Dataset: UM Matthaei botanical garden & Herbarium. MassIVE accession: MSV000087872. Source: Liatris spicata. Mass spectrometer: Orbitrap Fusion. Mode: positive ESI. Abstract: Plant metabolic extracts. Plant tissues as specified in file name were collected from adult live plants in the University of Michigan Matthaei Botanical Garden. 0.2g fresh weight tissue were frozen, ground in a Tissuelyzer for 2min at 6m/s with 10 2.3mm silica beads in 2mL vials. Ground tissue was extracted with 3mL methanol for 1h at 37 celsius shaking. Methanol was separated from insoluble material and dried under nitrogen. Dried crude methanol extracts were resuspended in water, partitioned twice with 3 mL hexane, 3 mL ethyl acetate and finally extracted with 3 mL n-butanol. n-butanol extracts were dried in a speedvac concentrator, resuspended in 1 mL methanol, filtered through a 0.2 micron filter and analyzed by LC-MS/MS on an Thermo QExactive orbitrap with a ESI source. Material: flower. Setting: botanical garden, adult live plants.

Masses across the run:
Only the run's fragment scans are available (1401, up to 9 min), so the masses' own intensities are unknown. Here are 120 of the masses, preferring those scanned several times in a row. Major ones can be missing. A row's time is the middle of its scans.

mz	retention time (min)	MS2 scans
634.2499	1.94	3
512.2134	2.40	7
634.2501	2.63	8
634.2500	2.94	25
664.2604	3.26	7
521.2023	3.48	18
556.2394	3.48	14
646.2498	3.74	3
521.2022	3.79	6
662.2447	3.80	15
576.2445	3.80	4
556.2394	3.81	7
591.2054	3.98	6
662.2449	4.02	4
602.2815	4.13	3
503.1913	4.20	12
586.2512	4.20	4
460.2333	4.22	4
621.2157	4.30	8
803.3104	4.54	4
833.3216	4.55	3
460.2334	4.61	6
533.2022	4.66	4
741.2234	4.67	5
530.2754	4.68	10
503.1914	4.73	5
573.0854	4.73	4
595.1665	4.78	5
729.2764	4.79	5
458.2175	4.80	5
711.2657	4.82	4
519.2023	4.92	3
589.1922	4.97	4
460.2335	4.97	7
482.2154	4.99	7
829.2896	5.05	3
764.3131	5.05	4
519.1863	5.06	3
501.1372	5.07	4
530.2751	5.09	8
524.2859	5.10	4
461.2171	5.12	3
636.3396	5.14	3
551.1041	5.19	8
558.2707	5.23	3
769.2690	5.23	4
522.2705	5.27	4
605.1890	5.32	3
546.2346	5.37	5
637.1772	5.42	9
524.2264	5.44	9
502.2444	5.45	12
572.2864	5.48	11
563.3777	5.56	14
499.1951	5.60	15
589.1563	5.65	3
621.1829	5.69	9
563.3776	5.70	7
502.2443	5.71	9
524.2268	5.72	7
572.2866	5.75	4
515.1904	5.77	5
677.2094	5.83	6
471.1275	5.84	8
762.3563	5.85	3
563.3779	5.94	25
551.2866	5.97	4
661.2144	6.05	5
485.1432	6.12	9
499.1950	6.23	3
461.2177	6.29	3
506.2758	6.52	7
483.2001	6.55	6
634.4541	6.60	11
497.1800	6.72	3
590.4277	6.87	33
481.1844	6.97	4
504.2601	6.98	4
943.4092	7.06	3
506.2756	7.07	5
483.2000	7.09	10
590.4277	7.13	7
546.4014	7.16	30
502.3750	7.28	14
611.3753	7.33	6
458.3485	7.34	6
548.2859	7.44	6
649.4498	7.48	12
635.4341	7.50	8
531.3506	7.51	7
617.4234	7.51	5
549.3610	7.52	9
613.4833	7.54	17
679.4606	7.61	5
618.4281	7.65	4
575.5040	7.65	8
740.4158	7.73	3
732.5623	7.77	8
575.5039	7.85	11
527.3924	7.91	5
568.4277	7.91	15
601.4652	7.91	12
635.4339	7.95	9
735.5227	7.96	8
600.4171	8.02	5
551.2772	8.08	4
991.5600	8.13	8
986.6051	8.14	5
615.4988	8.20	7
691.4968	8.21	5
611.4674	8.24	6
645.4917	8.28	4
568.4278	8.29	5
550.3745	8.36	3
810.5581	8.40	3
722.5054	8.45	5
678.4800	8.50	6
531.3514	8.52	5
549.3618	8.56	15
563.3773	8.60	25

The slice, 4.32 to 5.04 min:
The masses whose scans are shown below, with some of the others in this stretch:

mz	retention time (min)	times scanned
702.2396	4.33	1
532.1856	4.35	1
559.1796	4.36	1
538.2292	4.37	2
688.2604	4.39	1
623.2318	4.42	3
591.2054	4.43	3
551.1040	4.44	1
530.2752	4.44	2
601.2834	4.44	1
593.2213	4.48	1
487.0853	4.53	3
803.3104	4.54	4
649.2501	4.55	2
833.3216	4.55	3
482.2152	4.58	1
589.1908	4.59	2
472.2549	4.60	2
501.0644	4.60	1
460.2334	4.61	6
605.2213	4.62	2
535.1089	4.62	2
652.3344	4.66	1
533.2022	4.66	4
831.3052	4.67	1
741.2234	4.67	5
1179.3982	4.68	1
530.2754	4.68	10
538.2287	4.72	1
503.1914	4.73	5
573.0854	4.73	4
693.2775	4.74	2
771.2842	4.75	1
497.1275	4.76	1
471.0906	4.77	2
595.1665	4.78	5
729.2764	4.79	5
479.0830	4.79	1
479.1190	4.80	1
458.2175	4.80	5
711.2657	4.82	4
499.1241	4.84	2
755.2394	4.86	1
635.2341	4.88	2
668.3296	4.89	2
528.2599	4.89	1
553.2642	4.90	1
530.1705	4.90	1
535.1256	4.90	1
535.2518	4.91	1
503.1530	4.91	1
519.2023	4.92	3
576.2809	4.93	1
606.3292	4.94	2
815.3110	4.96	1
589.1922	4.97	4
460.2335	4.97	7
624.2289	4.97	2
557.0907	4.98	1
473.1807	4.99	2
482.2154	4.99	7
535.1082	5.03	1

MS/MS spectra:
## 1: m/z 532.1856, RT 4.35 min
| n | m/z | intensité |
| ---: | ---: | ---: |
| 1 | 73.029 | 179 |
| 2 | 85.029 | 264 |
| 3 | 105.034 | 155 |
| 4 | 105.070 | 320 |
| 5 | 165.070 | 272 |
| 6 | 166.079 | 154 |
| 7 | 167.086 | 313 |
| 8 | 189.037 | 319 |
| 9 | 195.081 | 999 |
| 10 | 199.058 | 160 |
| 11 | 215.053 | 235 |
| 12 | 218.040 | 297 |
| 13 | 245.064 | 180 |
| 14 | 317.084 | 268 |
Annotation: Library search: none. No formula scored well. By mass alone: 105.070 C8H9+, 85.029 C4H5O2+, 73.029 C3H5O2+.

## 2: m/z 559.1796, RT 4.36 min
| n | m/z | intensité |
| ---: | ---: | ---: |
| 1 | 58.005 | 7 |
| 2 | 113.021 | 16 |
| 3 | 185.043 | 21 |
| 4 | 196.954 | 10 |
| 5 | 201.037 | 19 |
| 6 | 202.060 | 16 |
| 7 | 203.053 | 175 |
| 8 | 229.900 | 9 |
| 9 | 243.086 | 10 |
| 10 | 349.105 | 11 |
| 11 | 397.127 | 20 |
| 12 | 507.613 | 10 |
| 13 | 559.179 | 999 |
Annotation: Ion C26H32NaO12+, likely [M+Na]+ of C26H32O12; structure open.
Assigned peaks:
- 113.021 C3H6NaO3+
- 185.043 C6H10NaO5+
- 201.037 C6H10NaO6+
- 203.053 C6H12NaO6+
- 243.086 C11H15O6+
- 349.105 C19H18NaO5+
- 397.127 C20H22NaO7+
- 559.179 C26H32NaO12+ precursor

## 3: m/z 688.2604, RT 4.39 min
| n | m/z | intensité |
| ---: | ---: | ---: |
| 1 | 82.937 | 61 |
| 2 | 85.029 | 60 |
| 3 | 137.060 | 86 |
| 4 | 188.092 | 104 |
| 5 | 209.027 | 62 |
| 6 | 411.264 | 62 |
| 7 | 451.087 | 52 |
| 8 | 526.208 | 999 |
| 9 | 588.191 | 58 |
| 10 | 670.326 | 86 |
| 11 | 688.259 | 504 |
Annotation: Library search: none. Ranked ion formulas (unconfirmed): C34H42NO14+ 0.42. Precursor loses C6H10O5 to 526.208. By mass alone: 85.029 C4H5O2+.

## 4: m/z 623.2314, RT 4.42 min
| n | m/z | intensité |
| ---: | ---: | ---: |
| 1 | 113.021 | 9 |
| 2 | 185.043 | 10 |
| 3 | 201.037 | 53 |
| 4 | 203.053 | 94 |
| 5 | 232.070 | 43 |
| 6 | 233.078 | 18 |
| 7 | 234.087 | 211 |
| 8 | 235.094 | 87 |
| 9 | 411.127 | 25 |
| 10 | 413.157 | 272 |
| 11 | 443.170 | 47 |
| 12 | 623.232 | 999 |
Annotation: Ion C28H40NaO14+, likely [M+Na]+ of C28H40O14; structure open. Likely class: Lignan glycosides.
Chance of each structure for C28H40O14 [M+Na]+:
- COc1cc(C(OC2OC(CO)C(O)C(O)C2O)C(CO)Oc2c(OC)cc(CCCO)cc2OC)cc(OC)c1O (in silico): 19%
- not listed: 81%
Assigned peaks:
- 201.037 C6H10NaO6+
- 203.053 C6H12NaO6+
- 232.070 C11H13NaO4+•
- 233.078 C11H14NaO4+
- 234.087 C11H15NaO4+•
- 235.094 C11H16NaO4+
- 411.127 C17H24NaO10+
- 413.157 C21H26NaO7+
- 443.170 C22H28NaO8+
- 623.232 C28H40NaO14+ precursor

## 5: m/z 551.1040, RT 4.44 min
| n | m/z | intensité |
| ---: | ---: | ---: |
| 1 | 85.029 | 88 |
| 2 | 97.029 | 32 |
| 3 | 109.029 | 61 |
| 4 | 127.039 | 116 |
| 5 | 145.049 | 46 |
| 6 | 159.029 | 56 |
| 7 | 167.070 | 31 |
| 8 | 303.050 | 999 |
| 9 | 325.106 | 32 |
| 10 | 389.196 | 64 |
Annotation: [M+H]+ of Quercetin 3-O-malonylglucoside (C24H22O15); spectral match. O=C(O)CC(=O)OCC1OC(Oc2c(-c3ccc(O)c(O)c3)oc3cc(O)cc(O)c3c2=O)C(O)C(O)C1O No standard was run, so an isomer is possible. Belongs to Phenylpropanoids and polyketides > Flavonoids.
Assigned peaks:
- 85.029 C4H5O2+
- 97.029 C5H5O2+
- 109.029 C6H5O2+
- 127.039 C6H7O3+
- 145.049 C6H9O4+
- 159.029 C6H7O5+
- 303.050 C15H11O7+

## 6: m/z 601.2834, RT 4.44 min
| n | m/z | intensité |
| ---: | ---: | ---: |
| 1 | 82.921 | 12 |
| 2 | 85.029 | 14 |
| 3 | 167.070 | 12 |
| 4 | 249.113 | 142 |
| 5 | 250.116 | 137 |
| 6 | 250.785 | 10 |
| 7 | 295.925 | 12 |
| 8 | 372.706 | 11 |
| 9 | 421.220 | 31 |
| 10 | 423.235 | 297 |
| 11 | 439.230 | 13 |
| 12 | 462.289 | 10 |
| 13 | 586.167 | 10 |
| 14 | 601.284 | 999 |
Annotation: Tentative composition C27H46NaO13+.
Assigned peaks:
- 85.029 C4H5O2+
- 249.113 C14H17O4+
- 421.220 C21H34NaO7+
- 423.235 C21H36NaO7+
- 439.230 C21H36NaO8+
- 601.284 C27H46NaO13+ precursor

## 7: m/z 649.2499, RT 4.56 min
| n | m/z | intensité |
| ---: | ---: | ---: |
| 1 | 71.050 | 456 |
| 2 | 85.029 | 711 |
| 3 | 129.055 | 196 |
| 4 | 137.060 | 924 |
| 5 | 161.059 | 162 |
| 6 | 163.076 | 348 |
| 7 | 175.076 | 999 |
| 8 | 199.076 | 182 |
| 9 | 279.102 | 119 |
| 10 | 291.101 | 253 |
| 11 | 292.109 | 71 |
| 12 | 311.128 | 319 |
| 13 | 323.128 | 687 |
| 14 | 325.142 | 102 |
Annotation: Composition C32H41O14+; not identified further.
Assigned peaks:
- 71.050 C4H7O+
- 85.029 C4H5O2+
- 129.055 C6H9O3+
- 137.060 C8H9O2+
- 161.059 C10H9O2+
- 163.076 C10H11O2+
- 175.076 C11H11O2+
- 199.076 C13H11O2+
- 279.102 C18H15O3+
- 291.101 C19H15O3+
- 311.128 C19H19O4+
- 323.128 C20H19O4+

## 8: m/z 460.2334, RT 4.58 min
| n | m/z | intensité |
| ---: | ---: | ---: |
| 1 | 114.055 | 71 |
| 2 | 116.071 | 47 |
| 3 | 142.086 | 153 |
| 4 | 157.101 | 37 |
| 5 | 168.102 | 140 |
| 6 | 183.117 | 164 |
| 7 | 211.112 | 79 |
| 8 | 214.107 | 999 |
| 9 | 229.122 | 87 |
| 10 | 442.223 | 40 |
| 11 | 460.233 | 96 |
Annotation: Ion C25H34NO7+, likely [M+H]+ of C25H33NO7; structure open. Likely class: Prenol lipids.
Assigned peaks:
- 114.055 C5H8NO2+
- 116.071 C5H10NO2+
- 142.086 C7H12NO2+
- 168.102 C9H14NO2+
- 183.117 C14H15+
- 211.112 C15H15O+
- 214.107 C10H16NO4+
- 229.122 C15H17O2+
- 460.233 C25H34NO7+ precursor

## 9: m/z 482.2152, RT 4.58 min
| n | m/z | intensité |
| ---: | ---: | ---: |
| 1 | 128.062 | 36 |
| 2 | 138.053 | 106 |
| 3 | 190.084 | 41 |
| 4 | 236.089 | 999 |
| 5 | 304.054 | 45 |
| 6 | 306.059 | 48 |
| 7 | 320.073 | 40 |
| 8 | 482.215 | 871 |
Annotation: Comes out with scan 8, and together they fit one molecule, C25H33NO7, as [M+H]+ there and [M+Na]+ here. The ion is then C25H33NNaO7+.
Assigned peaks:
- 138.053 C5H9NNaO2+
- 190.084 C9H13NNaO2+
- 236.089 C10H15NNaO4+
- 306.059 C12H13NNaO7+
- 482.215 C25H33NNaO7+ precursor

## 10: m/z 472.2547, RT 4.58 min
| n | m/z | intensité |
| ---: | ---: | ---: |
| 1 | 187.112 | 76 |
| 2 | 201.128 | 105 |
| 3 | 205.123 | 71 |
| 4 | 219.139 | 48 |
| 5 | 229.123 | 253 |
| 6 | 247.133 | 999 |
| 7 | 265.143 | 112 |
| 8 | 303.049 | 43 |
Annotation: Ion C23H38NO9+, likely [M+NH4]+ of C23H34O9; structure open. Likely class: Prenol lipids.
Assigned peaks:
- 187.112 C13H15O+
- 201.128 C14H17O+
- 205.123 C13H17O2+
- 219.139 C14H19O2+
- 229.123 C15H17O2+
- 247.133 C15H19O3+
- 265.143 C15H21O4+

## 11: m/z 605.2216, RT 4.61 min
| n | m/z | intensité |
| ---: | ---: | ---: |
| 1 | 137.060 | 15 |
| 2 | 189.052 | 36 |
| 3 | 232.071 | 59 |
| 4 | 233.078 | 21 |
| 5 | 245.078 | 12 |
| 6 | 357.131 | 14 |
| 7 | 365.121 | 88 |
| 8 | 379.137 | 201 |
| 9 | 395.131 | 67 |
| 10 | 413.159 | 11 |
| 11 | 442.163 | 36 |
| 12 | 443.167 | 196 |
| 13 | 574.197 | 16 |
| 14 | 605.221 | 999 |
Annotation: Ion C28H38NaO13+, likely [M+Na]+ of C28H38O13; structure open.
Chance of each structure for C28H38O13 [M+Na]+:
- COc1cc(C=CCO)cc(OC)c1OC(CO)Cc1cc(OC)c(OC2OC(CO)C(O)C(O)C2O)c(OC)c1 (in silico): 16%
- COc1cc(C=CCO)cc(OC)c1OC(C)C(O)c1cc(OC)c(OC2OC(CO)C(O)C(O)C2O)c(OC)c1: 7%
- not listed: 77%
Assigned peaks:
- 137.060 C8H9O2+
- 189.052 C9H10NaO3+
- 232.071 C11H13NaO4+•
- 233.078 C11H14NaO4+
- 245.078 C12H14NaO4+
- 357.131 C18H22NaO6+
- 365.121 C16H22NaO8+
- 379.137 C17H24NaO8+
- 395.131 C17H24NaO9+
- 443.167 C22H28NaO8+
- 605.221 C28H38NaO13+ precursor

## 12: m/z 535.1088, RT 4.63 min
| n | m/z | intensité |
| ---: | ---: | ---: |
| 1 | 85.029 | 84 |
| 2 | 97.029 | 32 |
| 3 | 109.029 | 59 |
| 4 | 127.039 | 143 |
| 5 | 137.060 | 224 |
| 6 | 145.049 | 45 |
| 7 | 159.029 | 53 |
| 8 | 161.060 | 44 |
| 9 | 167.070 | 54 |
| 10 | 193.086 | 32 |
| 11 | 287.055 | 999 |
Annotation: Likely UNII-Y21Y84KXUM, O=C(O)CC(=O)OCC1OC(Oc2c(-c3ccc(O)cc3)oc3cc(O)cc(O)c3c2=O)C(O)C(O)C1O or a close isomer (C24H22O14, [M+H]+). Likely class: Flavonoids.
Assigned peaks:
- 85.029 C4H5O2+
- 109.029 C6H5O2+
- 127.039 C6H7O3+
- 137.060 C8H9O2+
- 145.049 C6H9O4+
- 159.029 C6H7O5+
- 161.060 C10H9O2+
- 167.070 C9H11O3+
- 287.055 C15H11O6+

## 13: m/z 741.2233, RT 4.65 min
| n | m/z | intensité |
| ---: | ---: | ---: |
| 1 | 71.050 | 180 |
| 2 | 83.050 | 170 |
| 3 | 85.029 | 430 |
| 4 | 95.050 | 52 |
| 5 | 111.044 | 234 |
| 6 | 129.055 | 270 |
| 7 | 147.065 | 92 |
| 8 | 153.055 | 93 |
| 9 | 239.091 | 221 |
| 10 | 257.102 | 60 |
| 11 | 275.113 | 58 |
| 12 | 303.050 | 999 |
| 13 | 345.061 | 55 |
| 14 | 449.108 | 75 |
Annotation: Tentatively CC1OC(OC2C(C)OC(Oc3c(-c4ccc(O)c(O)c4)oc4cc(O)cc(O)c4c3=O)C(OC3OC(C)C(O)C(O)C3O)C2O)C(O)C(O)C1O or a related isomer (C33H40O19, [M+H]+). Likely class: Flavonoids.
Assigned peaks:
- 71.050 C4H7O+
- 83.050 C5H7O+
- 85.029 C4H5O2+
- 95.050 C6H7O+
- 111.044 C6H7O2+
- 129.055 C6H9O3+
- 147.065 C6H11O4+
- 153.055 C8H9O3+
- 239.091 C12H15O5+
- 257.102 C12H17O6+
- 275.113 C12H19O7+
- 303.050 C15H11O7+
- 345.061 C17H13O8+
- 449.108 C21H21O11+

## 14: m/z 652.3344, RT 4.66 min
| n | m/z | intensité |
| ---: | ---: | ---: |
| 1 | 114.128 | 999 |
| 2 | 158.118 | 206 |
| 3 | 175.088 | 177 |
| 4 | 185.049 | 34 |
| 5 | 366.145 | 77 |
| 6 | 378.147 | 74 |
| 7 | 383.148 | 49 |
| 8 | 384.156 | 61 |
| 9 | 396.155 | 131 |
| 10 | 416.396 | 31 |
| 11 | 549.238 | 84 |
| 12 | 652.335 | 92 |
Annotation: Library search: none. No formula scored well. By mass alone: 158.118 C8H16NO2+, 114.128 C7H16N+.

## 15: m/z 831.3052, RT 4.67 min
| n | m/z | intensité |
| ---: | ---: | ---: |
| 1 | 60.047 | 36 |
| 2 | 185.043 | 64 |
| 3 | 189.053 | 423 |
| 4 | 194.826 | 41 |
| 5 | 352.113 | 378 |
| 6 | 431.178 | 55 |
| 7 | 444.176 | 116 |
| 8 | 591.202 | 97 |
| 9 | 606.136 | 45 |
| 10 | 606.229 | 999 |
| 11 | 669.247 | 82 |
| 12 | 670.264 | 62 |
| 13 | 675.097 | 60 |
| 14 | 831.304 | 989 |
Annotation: Ion C39H52NaO18+, likely [M+Na]+ of C39H52O18; structure open. Likely class: Lignan glycosides. This scan alone may not settle the call.
Assigned peaks:
- 185.043 C6H10NaO5+
- 189.053 C9H10NaO3+
- 352.113 C15H21NaO8+•
- 831.304 C39H52NaO18+ precursor

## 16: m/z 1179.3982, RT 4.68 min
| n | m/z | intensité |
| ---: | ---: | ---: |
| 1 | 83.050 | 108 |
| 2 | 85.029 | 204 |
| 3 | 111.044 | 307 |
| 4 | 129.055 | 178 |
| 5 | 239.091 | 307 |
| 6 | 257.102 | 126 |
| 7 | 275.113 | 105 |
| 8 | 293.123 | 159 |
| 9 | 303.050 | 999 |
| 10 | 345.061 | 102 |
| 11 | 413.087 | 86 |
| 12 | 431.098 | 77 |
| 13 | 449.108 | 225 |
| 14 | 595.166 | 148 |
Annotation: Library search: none. No formula scored well. By mass alone: 129.055 C6H9O3+, 111.044 C6H7O2+, 85.029 C4H5O2+, 83.050 C5H7O+.

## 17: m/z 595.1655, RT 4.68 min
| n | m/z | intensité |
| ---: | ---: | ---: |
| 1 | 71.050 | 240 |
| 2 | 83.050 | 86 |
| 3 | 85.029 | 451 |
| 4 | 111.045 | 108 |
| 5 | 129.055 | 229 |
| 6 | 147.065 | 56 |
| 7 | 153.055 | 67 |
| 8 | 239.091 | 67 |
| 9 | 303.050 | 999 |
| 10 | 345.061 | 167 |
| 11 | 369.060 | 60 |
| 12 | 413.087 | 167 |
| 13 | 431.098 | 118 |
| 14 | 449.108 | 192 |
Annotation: Composition C27H31O15+; not identified further. Likely class: Flavonoids.
Assigned peaks:
- 71.050 C4H7O+
- 83.050 C5H7O+
- 85.029 C4H5O2+
- 111.045 C6H7O2+
- 129.055 C6H9O3+
- 147.065 C6H11O4+
- 153.055 C8H9O3+
- 239.091 C12H15O5+
- 303.050 C15H11O7+
- 345.061 C17H13O8+
- 369.060 C19H13O8+
- 413.087 C21H17O9+
- 431.098 C21H19O10+
- 449.108 C21H21O11+

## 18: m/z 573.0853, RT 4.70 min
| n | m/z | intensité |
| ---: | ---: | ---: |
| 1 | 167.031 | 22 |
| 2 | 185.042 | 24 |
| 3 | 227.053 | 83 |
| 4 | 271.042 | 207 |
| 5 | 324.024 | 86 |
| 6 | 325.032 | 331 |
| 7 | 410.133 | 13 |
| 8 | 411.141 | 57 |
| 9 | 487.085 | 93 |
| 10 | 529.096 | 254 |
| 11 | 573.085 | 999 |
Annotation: Level 3: C24H22O15 | [M+Na]+ | Quercetin 3-O-malonylglucoside or isomer | O=C(O)CC(=O)OCC1OC(Oc2c(-c3ccc(O)c(O)c3)oc3cc(O)cc(O)c3c2=O)C(O)C(O)C1O. Compound class: Phenylpropanoids and polyketides / Flavonoids.
Assigned peaks:
- 167.031 C6H8NaO4+
- 185.042 C6H10NaO5+
- 227.053 C8H12NaO6+
- 271.042 C9H12NaO8+
- 324.024 C15H9NaO7+•
- 325.032 C15H10NaO7+
- 487.085 C21H20NaO12+ (C3H2O3 lost)
- 529.096 C23H22NaO13+ (CO2 lost)
- 573.085 C24H22NaO15+ precursor

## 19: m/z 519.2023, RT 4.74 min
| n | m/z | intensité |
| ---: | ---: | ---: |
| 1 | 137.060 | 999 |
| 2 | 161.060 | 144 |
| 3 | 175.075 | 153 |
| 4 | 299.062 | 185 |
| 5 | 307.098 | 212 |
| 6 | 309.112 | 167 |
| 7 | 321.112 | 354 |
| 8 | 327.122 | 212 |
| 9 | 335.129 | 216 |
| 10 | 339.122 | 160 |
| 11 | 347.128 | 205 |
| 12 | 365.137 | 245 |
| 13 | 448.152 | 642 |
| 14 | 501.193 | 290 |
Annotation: Composition C30H31O8+; not identified further.
Assigned peaks:
- 137.060 C8H9O2+
- 161.060 C10H9O2+
- 175.075 C11H11O2+
- 307.098 C19H15O4+
- 309.112 C19H17O4+
- 321.112 C20H17O4+
- 327.122 C19H19O5+
- 335.129 C21H19O4+
- 339.122 C20H19O5+
- 347.128 C22H19O4+
- 365.137 C22H21O5+
- 448.152 C26H24O7+•
- 501.193 C30H29O7+ (H2O lost)

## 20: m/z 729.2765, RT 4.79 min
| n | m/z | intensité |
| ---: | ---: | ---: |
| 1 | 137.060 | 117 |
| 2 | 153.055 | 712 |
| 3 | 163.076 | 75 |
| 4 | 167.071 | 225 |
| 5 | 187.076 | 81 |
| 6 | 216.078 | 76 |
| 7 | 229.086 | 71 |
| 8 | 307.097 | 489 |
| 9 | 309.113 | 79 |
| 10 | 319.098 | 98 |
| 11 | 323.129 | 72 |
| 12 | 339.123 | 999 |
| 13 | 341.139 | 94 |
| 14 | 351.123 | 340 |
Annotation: Composition C37H45O15+; not identified further.
Assigned peaks:
- 137.060 C8H9O2+
- 153.055 C8H9O3+
- 163.076 C10H11O2+
- 167.071 C9H11O3+
- 187.076 C12H11O2+
- 229.086 C14H13O3+
- 307.097 C19H15O4+
- 309.113 C19H17O4+
- 319.098 C20H15O4+
- 323.129 C20H19O4+
- 339.123 C20H19O5+
- 341.139 C20H21O5+
- 351.123 C21H19O5+

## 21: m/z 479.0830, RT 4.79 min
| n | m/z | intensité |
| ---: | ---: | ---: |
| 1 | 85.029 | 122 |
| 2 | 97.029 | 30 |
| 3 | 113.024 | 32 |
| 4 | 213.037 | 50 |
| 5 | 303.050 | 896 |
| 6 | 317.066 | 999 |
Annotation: [M+H]+ of C21H18O13: Quercetin-3-O-glucuronide, O=C(O)C1OC(Oc2c(-c3ccc(O)c(O)c3)oc3cc(O)cc(O)c3c2=O)C(O)C(O)C1O, or an isomer much like it. Likely class: Flavonoids.
Chance of each structure for C21H18O13 [M+H]+:
- Quercetin-3-O-glucuronide, O=C(O)C1OC(Oc2c(-c3ccc(O)c(O)c3)oc3cc(O)cc(O)c3c2=O)C(O)C(O)C1O: 43%
- not listed: 57%
Assigned peaks:
- 85.029 C4H5O2+
- 303.050 C15H11O7+
- 317.066 C16H13O7+

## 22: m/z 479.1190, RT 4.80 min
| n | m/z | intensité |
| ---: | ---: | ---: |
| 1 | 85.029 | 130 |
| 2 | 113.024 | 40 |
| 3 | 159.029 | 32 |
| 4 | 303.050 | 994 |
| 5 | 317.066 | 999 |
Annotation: [M+H]+ of C22H22O12. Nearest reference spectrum Isorhamnetin-3-O-glucoside, COc1cc(-c2oc3cc(O)cc(O)c3c(=O)c2OC2OC(CO)C(O)C(O)C2O)ccc1O; the fit is partial, so an isomer is as likely. The isomer Rhamnetin 3-galactoside (COc1cc(O)c2c(=O)c(OC3OC(CO)C(O)C(O)C3O)c(-c3ccc(O)c(O)c3)oc2c1) fits about as well. Belongs to Phenylpropanoids and polyketides > Flavonoids.
Assigned peaks:
- 85.029 C4H5O2+
- 317.066 C16H13O7+

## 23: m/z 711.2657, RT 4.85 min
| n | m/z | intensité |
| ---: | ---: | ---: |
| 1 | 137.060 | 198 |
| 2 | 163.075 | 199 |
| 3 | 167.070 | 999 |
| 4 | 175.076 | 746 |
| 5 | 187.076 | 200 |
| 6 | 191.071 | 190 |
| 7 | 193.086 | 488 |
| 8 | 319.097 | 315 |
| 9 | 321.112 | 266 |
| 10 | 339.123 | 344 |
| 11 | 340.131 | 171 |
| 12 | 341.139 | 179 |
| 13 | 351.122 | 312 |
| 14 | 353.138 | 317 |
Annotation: Tentative composition C37H43O14+.
Assigned peaks:
- 137.060 C8H9O2+
- 163.075 C10H11O2+
- 167.070 C9H11O3+
- 175.076 C11H11O2+
- 187.076 C12H11O2+
- 191.071 C11H11O3+
- 193.086 C11H13O3+
- 319.097 C20H15O4+
- 321.112 C20H17O4+
- 339.123 C20H19O5+
- 340.131 C20H20O5+•
- 341.139 C20H21O5+
- 351.122 C21H19O5+
- 353.138 C21H21O5+

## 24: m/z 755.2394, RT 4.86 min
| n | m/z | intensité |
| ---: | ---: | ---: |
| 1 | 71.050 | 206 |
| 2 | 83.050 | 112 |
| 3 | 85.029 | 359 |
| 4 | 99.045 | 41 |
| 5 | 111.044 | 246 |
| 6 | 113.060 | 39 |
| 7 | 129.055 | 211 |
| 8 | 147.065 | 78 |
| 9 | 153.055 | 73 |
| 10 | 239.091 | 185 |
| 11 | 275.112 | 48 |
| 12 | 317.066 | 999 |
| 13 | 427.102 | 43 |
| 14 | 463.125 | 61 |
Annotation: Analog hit: Kaempferol-3-Rhamnoside-4''-Rhamnoside-7-Rhamnoside | CC1OC(Oc2cc(O)c3c(=O)c(OC4OC(C)C(OC5OC(C)C(O)C(O)C5O)C(O)C4O)c(-c4ccc(O)cc4)oc3c2)C(O)C(O)C1O | [M+H]+ | delta +30.0106 | +CH2O. That gives C34H42O19 ([M+H]+). The link is tentative.
Assigned peaks:
- 71.050 C4H7O+
- 83.050 C5H7O+
- 85.029 C4H5O2+
- 111.044 C6H7O2+
- 113.060 C6H9O2+
- 129.055 C6H9O3+
- 147.065 C6H11O4+
- 153.055 C8H9O3+
- 239.091 C12H15O5+
- 275.112 C12H19O7+
- 317.066 C16H13O7+
- 463.125 C22H23O11+

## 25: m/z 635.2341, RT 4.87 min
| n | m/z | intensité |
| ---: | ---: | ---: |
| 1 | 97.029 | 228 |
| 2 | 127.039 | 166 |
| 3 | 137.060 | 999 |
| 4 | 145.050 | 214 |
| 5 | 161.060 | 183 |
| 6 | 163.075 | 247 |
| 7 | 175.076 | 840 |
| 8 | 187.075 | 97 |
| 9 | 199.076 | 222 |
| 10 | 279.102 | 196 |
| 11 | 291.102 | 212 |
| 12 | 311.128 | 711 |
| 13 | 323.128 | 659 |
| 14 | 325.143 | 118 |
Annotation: Tentatively COc1cc(C2Oc3c(OC)cc(C=CCO)cc3C2CO)ccc1OC1OC(CO)C(O)C(O)C1OC1OCC(O)(CO)C1O or a related isomer (C31H40O15, [M+H-H2O]+).
Chance of each structure for C31H40O15 [M+H-H2O]+:
- COc1cc(C2Oc3c(OC)cc(C=CCO)cc3C2CO)ccc1OC1OC(CO)C(O)C(O)C1OC1OCC(O)(CO)C1O: 49%
- COc1cc(C2Oc3c(OC)cc(C=CCOC4OC(CO)C(O)C(O)C4OC4OCC(O)(CO)C4O)cc3C2CO)ccc1O: 17%
- COc1cc(C2Oc3c(OC)cc(C=CCOC4OC(COC5OCC(O)(CO)C5O)C(O)C(O)C4O)cc3C2CO)ccc1O: 4%
- not listed: 30%
Assigned peaks:
- 97.029 C5H5O2+
- 127.039 C6H7O3+
- 137.060 C8H9O2+
- 145.050 C6H9O4+
- 161.060 C10H9O2+
- 163.075 C10H11O2+
- 175.076 C11H11O2+
- 187.075 C12H11O2+
- 199.076 C13H11O2+
- 279.102 C18H15O3+
- 291.102 C19H15O3+
- 311.128 C19H19O4+
- 323.128 C20H19O4+
- 325.143 C20H21O4+

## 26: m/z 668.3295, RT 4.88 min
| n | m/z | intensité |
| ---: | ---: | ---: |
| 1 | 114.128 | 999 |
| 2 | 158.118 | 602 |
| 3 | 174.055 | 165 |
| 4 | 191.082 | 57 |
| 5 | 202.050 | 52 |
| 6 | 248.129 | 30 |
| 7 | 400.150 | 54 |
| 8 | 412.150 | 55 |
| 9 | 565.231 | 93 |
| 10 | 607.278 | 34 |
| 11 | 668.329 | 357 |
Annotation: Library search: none. No formula scored well. By mass alone: 158.118 C8H16NO2+, 114.128 C7H16N+.

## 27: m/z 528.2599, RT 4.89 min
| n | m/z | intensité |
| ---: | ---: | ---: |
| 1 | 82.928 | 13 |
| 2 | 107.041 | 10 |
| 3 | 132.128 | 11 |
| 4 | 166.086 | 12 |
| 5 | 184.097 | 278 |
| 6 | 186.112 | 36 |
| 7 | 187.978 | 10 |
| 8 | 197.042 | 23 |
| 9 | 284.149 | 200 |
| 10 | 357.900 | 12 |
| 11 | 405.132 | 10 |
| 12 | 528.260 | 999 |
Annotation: Tentative composition C29H38NO8+.
Assigned peaks:
- 166.086 C9H12NO2+
- 184.097 C9H14NO3+
- 186.112 C9H16NO3+
- 284.149 C14H22NO5+
- 528.260 C29H38NO8+ precursor

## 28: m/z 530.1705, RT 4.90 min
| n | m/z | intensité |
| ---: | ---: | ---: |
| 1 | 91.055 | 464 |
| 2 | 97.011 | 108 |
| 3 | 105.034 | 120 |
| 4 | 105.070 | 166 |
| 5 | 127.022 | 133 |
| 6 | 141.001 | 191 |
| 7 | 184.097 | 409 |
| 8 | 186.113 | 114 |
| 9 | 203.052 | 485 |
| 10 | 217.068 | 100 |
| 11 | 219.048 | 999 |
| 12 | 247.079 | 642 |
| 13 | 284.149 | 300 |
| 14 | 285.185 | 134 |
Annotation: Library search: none. Ranked ion formulas (unconfirmed): C23H32NO11S+ 0.28. By mass alone: 105.070 C8H9+, 91.055 C7H7+. Often a marker: 91.055 (benzyl or tropylium); isomers are possible.

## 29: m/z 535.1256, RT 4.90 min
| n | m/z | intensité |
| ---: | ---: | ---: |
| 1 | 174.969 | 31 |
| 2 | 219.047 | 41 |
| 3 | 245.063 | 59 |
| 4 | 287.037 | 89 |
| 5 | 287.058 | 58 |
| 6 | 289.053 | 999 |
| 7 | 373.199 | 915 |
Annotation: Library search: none. Ranked ion formulas (unconfirmed): C25H30Cl2NaO7+ 0.24.

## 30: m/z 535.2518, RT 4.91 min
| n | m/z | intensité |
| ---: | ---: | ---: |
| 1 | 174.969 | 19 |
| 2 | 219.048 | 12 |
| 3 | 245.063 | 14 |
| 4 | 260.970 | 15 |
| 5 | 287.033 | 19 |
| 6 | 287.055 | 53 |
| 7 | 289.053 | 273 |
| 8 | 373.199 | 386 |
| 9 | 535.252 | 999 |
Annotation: Tentative composition C26H40NaO10+.
Assigned peaks:
- 287.055 C15H11O6+
- 289.053 C9H14NaO9+
- 373.199 C20H30NaO5+
- 535.252 C26H40NaO10+ precursor

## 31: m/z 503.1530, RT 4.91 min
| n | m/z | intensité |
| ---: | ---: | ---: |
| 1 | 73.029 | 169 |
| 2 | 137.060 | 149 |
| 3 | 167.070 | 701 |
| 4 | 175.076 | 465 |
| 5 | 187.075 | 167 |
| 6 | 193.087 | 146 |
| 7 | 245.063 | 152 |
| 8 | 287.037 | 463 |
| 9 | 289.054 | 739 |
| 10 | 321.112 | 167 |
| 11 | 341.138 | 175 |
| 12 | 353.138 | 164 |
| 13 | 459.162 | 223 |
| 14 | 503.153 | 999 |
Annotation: Tentative composition C23H28NaO11+.
Assigned peaks:
- 73.029 C3H5O2+
- 137.060 C8H9O2+
- 167.070 C9H11O3+
- 175.076 C11H11O2+
- 187.075 C12H11O2+
- 193.087 C11H13O3+
- 245.063 C8H14NaO7+
- 287.037 C9H12NaO9+
- 289.054 C9H14NaO9+
- 321.112 C20H17O4+
- 341.138 C20H21O5+
- 459.162 C22H28NaO9+ (CO2 lost)
- 503.153 C23H28NaO11+ precursor

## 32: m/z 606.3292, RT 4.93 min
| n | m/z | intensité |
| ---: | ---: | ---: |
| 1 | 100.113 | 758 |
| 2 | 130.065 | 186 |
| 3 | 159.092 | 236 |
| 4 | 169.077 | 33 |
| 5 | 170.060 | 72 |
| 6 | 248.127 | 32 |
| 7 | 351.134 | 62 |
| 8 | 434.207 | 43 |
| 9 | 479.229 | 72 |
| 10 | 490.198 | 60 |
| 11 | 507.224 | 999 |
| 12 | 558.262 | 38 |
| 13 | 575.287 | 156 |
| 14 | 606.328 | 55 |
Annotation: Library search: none. No formula scored well. Precursor loses CH5N to 575.287. By mass alone: 159.092 C10H11N2+, 130.065 C9H8N+, 100.113 C6H14N+. Often a marker: 159.092 (tryptophan immonium), 130.065 (indole methylene); isomers are possible.

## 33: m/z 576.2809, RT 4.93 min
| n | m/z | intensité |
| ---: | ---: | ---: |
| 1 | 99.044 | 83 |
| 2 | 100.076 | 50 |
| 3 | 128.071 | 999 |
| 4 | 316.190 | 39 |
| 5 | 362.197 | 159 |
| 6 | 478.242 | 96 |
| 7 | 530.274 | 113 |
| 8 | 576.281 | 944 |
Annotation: Ion C31H38N5O6+, likely [M+H]+ of C31H37N5O6; structure open. This scan alone may not settle the call.
Assigned peaks:
- 99.044 C5H7O2+
- 100.076 C5H10NO+
- 128.071 C6H10NO2+
- 530.274 C30H36N5O4+ (CH2O2 lost)
- 576.281 C31H38N5O6+ precursor

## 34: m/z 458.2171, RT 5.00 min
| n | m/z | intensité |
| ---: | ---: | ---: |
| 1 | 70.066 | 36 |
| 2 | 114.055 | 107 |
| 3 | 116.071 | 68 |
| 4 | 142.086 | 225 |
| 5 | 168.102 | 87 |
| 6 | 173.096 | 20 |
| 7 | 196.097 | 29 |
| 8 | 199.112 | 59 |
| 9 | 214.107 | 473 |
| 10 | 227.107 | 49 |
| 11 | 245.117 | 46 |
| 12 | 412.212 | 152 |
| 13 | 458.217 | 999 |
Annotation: Composition C25H32NO7+; not identified further.
Assigned peaks:
- 70.066 C4H8N+
- 114.055 C5H8NO2+
- 116.071 C5H10NO2+
- 142.086 C7H12NO2+
- 168.102 C9H14NO2+
- 173.096 C12H13O+
- 196.097 C10H14NO3+
- 199.112 C14H15O+
- 214.107 C10H16NO4+
- 227.107 C15H15O2+
- 245.117 C15H17O3+
- 412.212 C24H30NO5+ (CH2O2 lost)
- 458.217 C25H32NO7+ precursor

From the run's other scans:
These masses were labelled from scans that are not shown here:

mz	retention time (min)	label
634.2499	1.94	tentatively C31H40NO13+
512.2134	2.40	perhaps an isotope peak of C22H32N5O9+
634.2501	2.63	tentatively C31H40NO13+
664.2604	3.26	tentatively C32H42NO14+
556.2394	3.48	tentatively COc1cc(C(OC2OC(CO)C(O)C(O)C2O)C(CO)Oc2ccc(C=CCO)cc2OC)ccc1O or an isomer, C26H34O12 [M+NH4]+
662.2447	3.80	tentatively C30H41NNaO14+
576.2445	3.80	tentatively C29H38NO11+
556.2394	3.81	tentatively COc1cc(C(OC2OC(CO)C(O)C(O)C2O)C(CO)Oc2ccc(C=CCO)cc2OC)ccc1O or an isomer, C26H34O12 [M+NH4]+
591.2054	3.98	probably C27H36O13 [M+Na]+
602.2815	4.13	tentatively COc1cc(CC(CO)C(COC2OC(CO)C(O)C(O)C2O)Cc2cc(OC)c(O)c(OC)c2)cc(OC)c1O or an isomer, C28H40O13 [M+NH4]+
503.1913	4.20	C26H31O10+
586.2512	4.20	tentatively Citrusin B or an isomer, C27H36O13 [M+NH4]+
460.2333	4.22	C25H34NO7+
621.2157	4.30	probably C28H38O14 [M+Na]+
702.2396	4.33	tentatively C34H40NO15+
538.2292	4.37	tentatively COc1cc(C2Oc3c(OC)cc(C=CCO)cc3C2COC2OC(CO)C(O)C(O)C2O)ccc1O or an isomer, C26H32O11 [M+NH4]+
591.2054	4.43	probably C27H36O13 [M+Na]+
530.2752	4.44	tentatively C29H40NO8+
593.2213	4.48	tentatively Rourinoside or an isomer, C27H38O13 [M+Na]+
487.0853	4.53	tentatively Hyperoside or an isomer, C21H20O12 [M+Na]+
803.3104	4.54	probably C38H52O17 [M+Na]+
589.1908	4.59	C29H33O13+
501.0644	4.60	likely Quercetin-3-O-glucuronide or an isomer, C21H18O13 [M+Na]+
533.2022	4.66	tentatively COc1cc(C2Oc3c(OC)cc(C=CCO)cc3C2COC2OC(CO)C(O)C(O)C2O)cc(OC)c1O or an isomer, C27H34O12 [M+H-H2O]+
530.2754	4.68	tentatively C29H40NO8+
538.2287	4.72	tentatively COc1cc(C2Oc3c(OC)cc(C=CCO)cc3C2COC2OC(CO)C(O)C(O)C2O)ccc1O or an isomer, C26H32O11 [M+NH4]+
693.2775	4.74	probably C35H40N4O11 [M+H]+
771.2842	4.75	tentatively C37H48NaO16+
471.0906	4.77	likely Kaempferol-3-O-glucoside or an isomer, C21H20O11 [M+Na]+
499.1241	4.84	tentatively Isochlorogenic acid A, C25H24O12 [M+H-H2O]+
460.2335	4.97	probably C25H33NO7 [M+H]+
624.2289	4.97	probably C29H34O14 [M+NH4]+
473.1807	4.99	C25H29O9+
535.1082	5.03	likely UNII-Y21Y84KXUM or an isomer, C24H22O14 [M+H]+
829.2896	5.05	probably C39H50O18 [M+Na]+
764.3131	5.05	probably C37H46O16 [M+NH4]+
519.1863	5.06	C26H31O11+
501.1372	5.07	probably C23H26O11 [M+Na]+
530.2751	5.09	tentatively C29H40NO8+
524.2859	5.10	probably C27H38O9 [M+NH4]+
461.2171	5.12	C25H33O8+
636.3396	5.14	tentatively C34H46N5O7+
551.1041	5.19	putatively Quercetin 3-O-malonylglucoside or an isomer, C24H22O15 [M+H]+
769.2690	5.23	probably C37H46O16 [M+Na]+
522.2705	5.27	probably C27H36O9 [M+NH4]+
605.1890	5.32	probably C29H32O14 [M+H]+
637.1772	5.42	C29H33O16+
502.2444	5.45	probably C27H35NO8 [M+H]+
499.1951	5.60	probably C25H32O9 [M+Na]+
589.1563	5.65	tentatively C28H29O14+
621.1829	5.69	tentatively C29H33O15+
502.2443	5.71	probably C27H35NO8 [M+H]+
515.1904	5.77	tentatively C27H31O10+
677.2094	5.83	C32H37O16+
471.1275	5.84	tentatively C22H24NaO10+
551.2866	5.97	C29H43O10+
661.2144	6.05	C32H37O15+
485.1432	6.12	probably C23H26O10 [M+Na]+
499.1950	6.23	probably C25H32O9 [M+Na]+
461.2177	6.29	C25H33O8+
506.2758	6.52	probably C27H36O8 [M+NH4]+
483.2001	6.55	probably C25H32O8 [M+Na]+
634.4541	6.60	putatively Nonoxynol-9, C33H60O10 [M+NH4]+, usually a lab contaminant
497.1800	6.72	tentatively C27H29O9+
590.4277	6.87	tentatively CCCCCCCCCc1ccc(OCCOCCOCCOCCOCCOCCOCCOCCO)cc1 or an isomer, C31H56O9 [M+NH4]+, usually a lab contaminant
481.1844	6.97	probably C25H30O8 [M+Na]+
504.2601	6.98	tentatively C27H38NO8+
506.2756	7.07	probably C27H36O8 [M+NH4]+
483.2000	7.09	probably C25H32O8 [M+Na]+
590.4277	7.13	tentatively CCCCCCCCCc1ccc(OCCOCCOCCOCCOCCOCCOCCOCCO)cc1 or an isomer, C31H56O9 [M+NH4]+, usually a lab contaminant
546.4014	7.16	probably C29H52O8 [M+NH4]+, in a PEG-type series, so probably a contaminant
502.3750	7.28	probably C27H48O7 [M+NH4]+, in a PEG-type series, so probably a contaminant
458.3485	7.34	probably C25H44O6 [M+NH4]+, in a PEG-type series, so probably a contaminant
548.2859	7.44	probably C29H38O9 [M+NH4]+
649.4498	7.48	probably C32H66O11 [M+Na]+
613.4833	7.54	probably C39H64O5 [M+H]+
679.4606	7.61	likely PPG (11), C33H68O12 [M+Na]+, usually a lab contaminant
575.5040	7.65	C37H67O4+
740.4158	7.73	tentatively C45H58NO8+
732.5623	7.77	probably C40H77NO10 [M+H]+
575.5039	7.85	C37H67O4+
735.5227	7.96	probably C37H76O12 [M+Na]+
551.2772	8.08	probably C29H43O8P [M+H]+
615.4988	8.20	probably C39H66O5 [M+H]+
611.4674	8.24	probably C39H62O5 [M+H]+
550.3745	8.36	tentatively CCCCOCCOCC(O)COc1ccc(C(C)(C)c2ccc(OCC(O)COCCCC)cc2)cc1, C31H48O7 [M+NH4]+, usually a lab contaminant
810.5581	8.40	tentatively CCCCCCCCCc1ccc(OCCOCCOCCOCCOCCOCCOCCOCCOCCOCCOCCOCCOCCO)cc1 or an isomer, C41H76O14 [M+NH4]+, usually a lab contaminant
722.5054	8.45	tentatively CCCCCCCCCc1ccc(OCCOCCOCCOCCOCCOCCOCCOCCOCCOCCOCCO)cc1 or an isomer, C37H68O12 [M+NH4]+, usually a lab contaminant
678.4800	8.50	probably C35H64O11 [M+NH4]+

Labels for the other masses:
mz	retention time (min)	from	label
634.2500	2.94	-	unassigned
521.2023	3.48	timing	probably [M+H-H2O]+ of the molecule that gives 556.2394 (C26H34O12)
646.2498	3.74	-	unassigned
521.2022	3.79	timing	probably [M+H-H2O]+ of the molecule that gives 556.2394 (C26H34O12)
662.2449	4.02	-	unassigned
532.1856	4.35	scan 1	unassigned
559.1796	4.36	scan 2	probably C26H32O12 [M+Na]+
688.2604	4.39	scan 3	unassigned
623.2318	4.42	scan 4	probably C28H40O14 [M+Na]+
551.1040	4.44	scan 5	putatively Quercetin 3-O-malonylglucoside or an isomer, C24H22O15 [M+H]+
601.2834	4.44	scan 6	tentatively C27H46NaO13+
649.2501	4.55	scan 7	C32H41O14+
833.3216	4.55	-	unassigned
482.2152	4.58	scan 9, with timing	probably [M+Na]+ of the molecule that gives 460.2334 (C25H33NO7)
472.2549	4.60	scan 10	probably C23H34O9 [M+NH4]+
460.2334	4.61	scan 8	probably C25H33NO7 [M+H]+
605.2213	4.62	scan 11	probably C28H38O13 [M+Na]+
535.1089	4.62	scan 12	likely UNII-Y21Y84KXUM or an isomer, C24H22O14 [M+H]+
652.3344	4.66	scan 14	unassigned
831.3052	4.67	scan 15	probably C39H52O18 [M+Na]+
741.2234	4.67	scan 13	tentatively CC1OC(OC2C(C)OC(Oc3c(-c4ccc(O)c(O)c4)oc4cc(O)cc(O)c4c3=O)C(OC3OC(C)C(O)C(O)C3O)C2O)C(O)C(O)C1O or an isomer, C33H40O19 [M+H]+
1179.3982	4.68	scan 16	unassigned
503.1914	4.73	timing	probably [M+H-H2O]+ of the molecule that gives 538.2287 (C26H32O11)
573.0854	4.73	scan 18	tentatively Quercetin 3-O-malonylglucoside or an isomer, C24H22O15 [M+Na]+
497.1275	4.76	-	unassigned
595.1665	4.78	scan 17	C27H31O15+
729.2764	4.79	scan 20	C37H45O15+
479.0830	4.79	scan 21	Quercetin-3-O-glucuronide or an isomer, C21H18O13 [M+H]+
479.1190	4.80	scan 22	tentatively Isorhamnetin-3-O-glucoside or an isomer, C22H22O12 [M+H]+
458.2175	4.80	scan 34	C25H32NO7+
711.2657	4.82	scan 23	tentatively C37H43O14+
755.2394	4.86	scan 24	probably C34H42O19 [M+H]+
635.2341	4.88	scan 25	tentatively COc1cc(C2Oc3c(OC)cc(C=CCO)cc3C2CO)ccc1OC1OC(CO)C(O)C(O)C1OC1OCC(O)(CO)C1O or an isomer, C31H40O15 [M+H-H2O]+
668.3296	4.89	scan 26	unassigned
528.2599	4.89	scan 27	tentatively C29H38NO8+
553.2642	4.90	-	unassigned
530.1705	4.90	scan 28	unassigned
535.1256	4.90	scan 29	unassigned
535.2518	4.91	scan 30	tentatively C26H40NaO10+
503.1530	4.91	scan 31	tentatively C23H28NaO11+
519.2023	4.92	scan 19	C30H31O8+
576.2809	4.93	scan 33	probably C31H37N5O6 [M+H]+
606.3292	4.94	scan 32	unassigned
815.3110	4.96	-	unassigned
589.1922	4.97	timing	probably [M+H-H2O]+ of the molecule that gives 624.2289 (C29H34O14)
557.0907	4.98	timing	probably [M+Na]+ of the molecule that gives 535.1082 (likely UNII-Y21Y84KXUM or an isomer)
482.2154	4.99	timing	probably [M+Na]+ of the molecule that gives 460.2335 (C25H33NO7)
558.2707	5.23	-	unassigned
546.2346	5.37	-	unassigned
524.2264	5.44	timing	probably [M+Na]+ of the molecule that gives 502.2444 (C27H35NO8)
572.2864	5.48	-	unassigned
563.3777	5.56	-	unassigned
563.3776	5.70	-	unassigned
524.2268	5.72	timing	probably [M+Na]+ of the molecule that gives 502.2443 (C27H35NO8)
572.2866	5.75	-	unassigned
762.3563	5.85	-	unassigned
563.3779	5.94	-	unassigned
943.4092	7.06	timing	probably [2M+Na]+ of the molecule that gives 483.2000 (C25H32O8)
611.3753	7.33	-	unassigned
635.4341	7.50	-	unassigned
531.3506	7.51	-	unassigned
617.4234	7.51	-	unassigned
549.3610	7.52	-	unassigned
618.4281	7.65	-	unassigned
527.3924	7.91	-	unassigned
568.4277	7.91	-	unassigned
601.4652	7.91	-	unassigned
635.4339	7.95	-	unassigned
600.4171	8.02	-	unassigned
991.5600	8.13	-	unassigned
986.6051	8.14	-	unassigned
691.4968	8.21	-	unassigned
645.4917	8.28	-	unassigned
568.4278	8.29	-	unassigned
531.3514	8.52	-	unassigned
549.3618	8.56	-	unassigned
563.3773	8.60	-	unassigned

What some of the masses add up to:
- At 3.48 min, 2 masses probably come from one molecule, tentatively COc1cc(C(OC2OC(CO)C(O)C(O)C2O)C(CO)Oc2ccc(C=CCO)cc2OC)ccc1O or an isomer (C26H34O12): 556.2394 [M+NH4]+ and 521.2023 [M+H-H2O]+.
- At 3.81 min, 2 masses probably come from one molecule, tentatively COc1cc(C(OC2OC(CO)C(O)C(O)C2O)C(CO)Oc2ccc(C=CCO)cc2OC)ccc1O or an isomer (C26H34O12): 556.2394 [M+NH4]+ and 521.2022 [M+H-H2O]+.
- At 4.61 min, 2 masses probably come from one molecule, C25H33NO7: 460.2334 [M+H]+ and 482.2152 [M+Na]+.
- At 4.72 min, 2 masses probably come from one molecule, tentatively COc1cc(C2Oc3c(OC)cc(C=CCO)cc3C2COC2OC(CO)C(O)C(O)C2O)ccc1O or an isomer (C26H32O11): 538.2287 [M+NH4]+ and 503.1914 [M+H-H2O]+.
- At 4.97 min, 2 masses probably come from one molecule, C25H33NO7: 460.2335 [M+H]+ and 482.2154 [M+Na]+.
- At 4.97 min, 2 masses probably come from one molecule, C29H34O14: 624.2289 [M+NH4]+ and 589.1922 [M+H-H2O]+.
- At 5.03 min, 2 masses probably come from one molecule, likely UNII-Y21Y84KXUM or an isomer (C24H22O14): 535.1082 [M+H]+ and 557.0907 [M+Na]+.
- At 5.45 min, 2 masses probably come from one molecule, C27H35NO8: 502.2444 [M+H]+ and 524.2264 [M+Na]+.
- At 5.71 min, 2 masses probably come from one molecule, C27H35NO8: 502.2443 [M+H]+ and 524.2268 [M+Na]+.
- At 7.09 min, 2 masses probably come from one molecule, C25H32O8: 483.2000 [M+Na]+ and 943.4092 [2M+Na]+.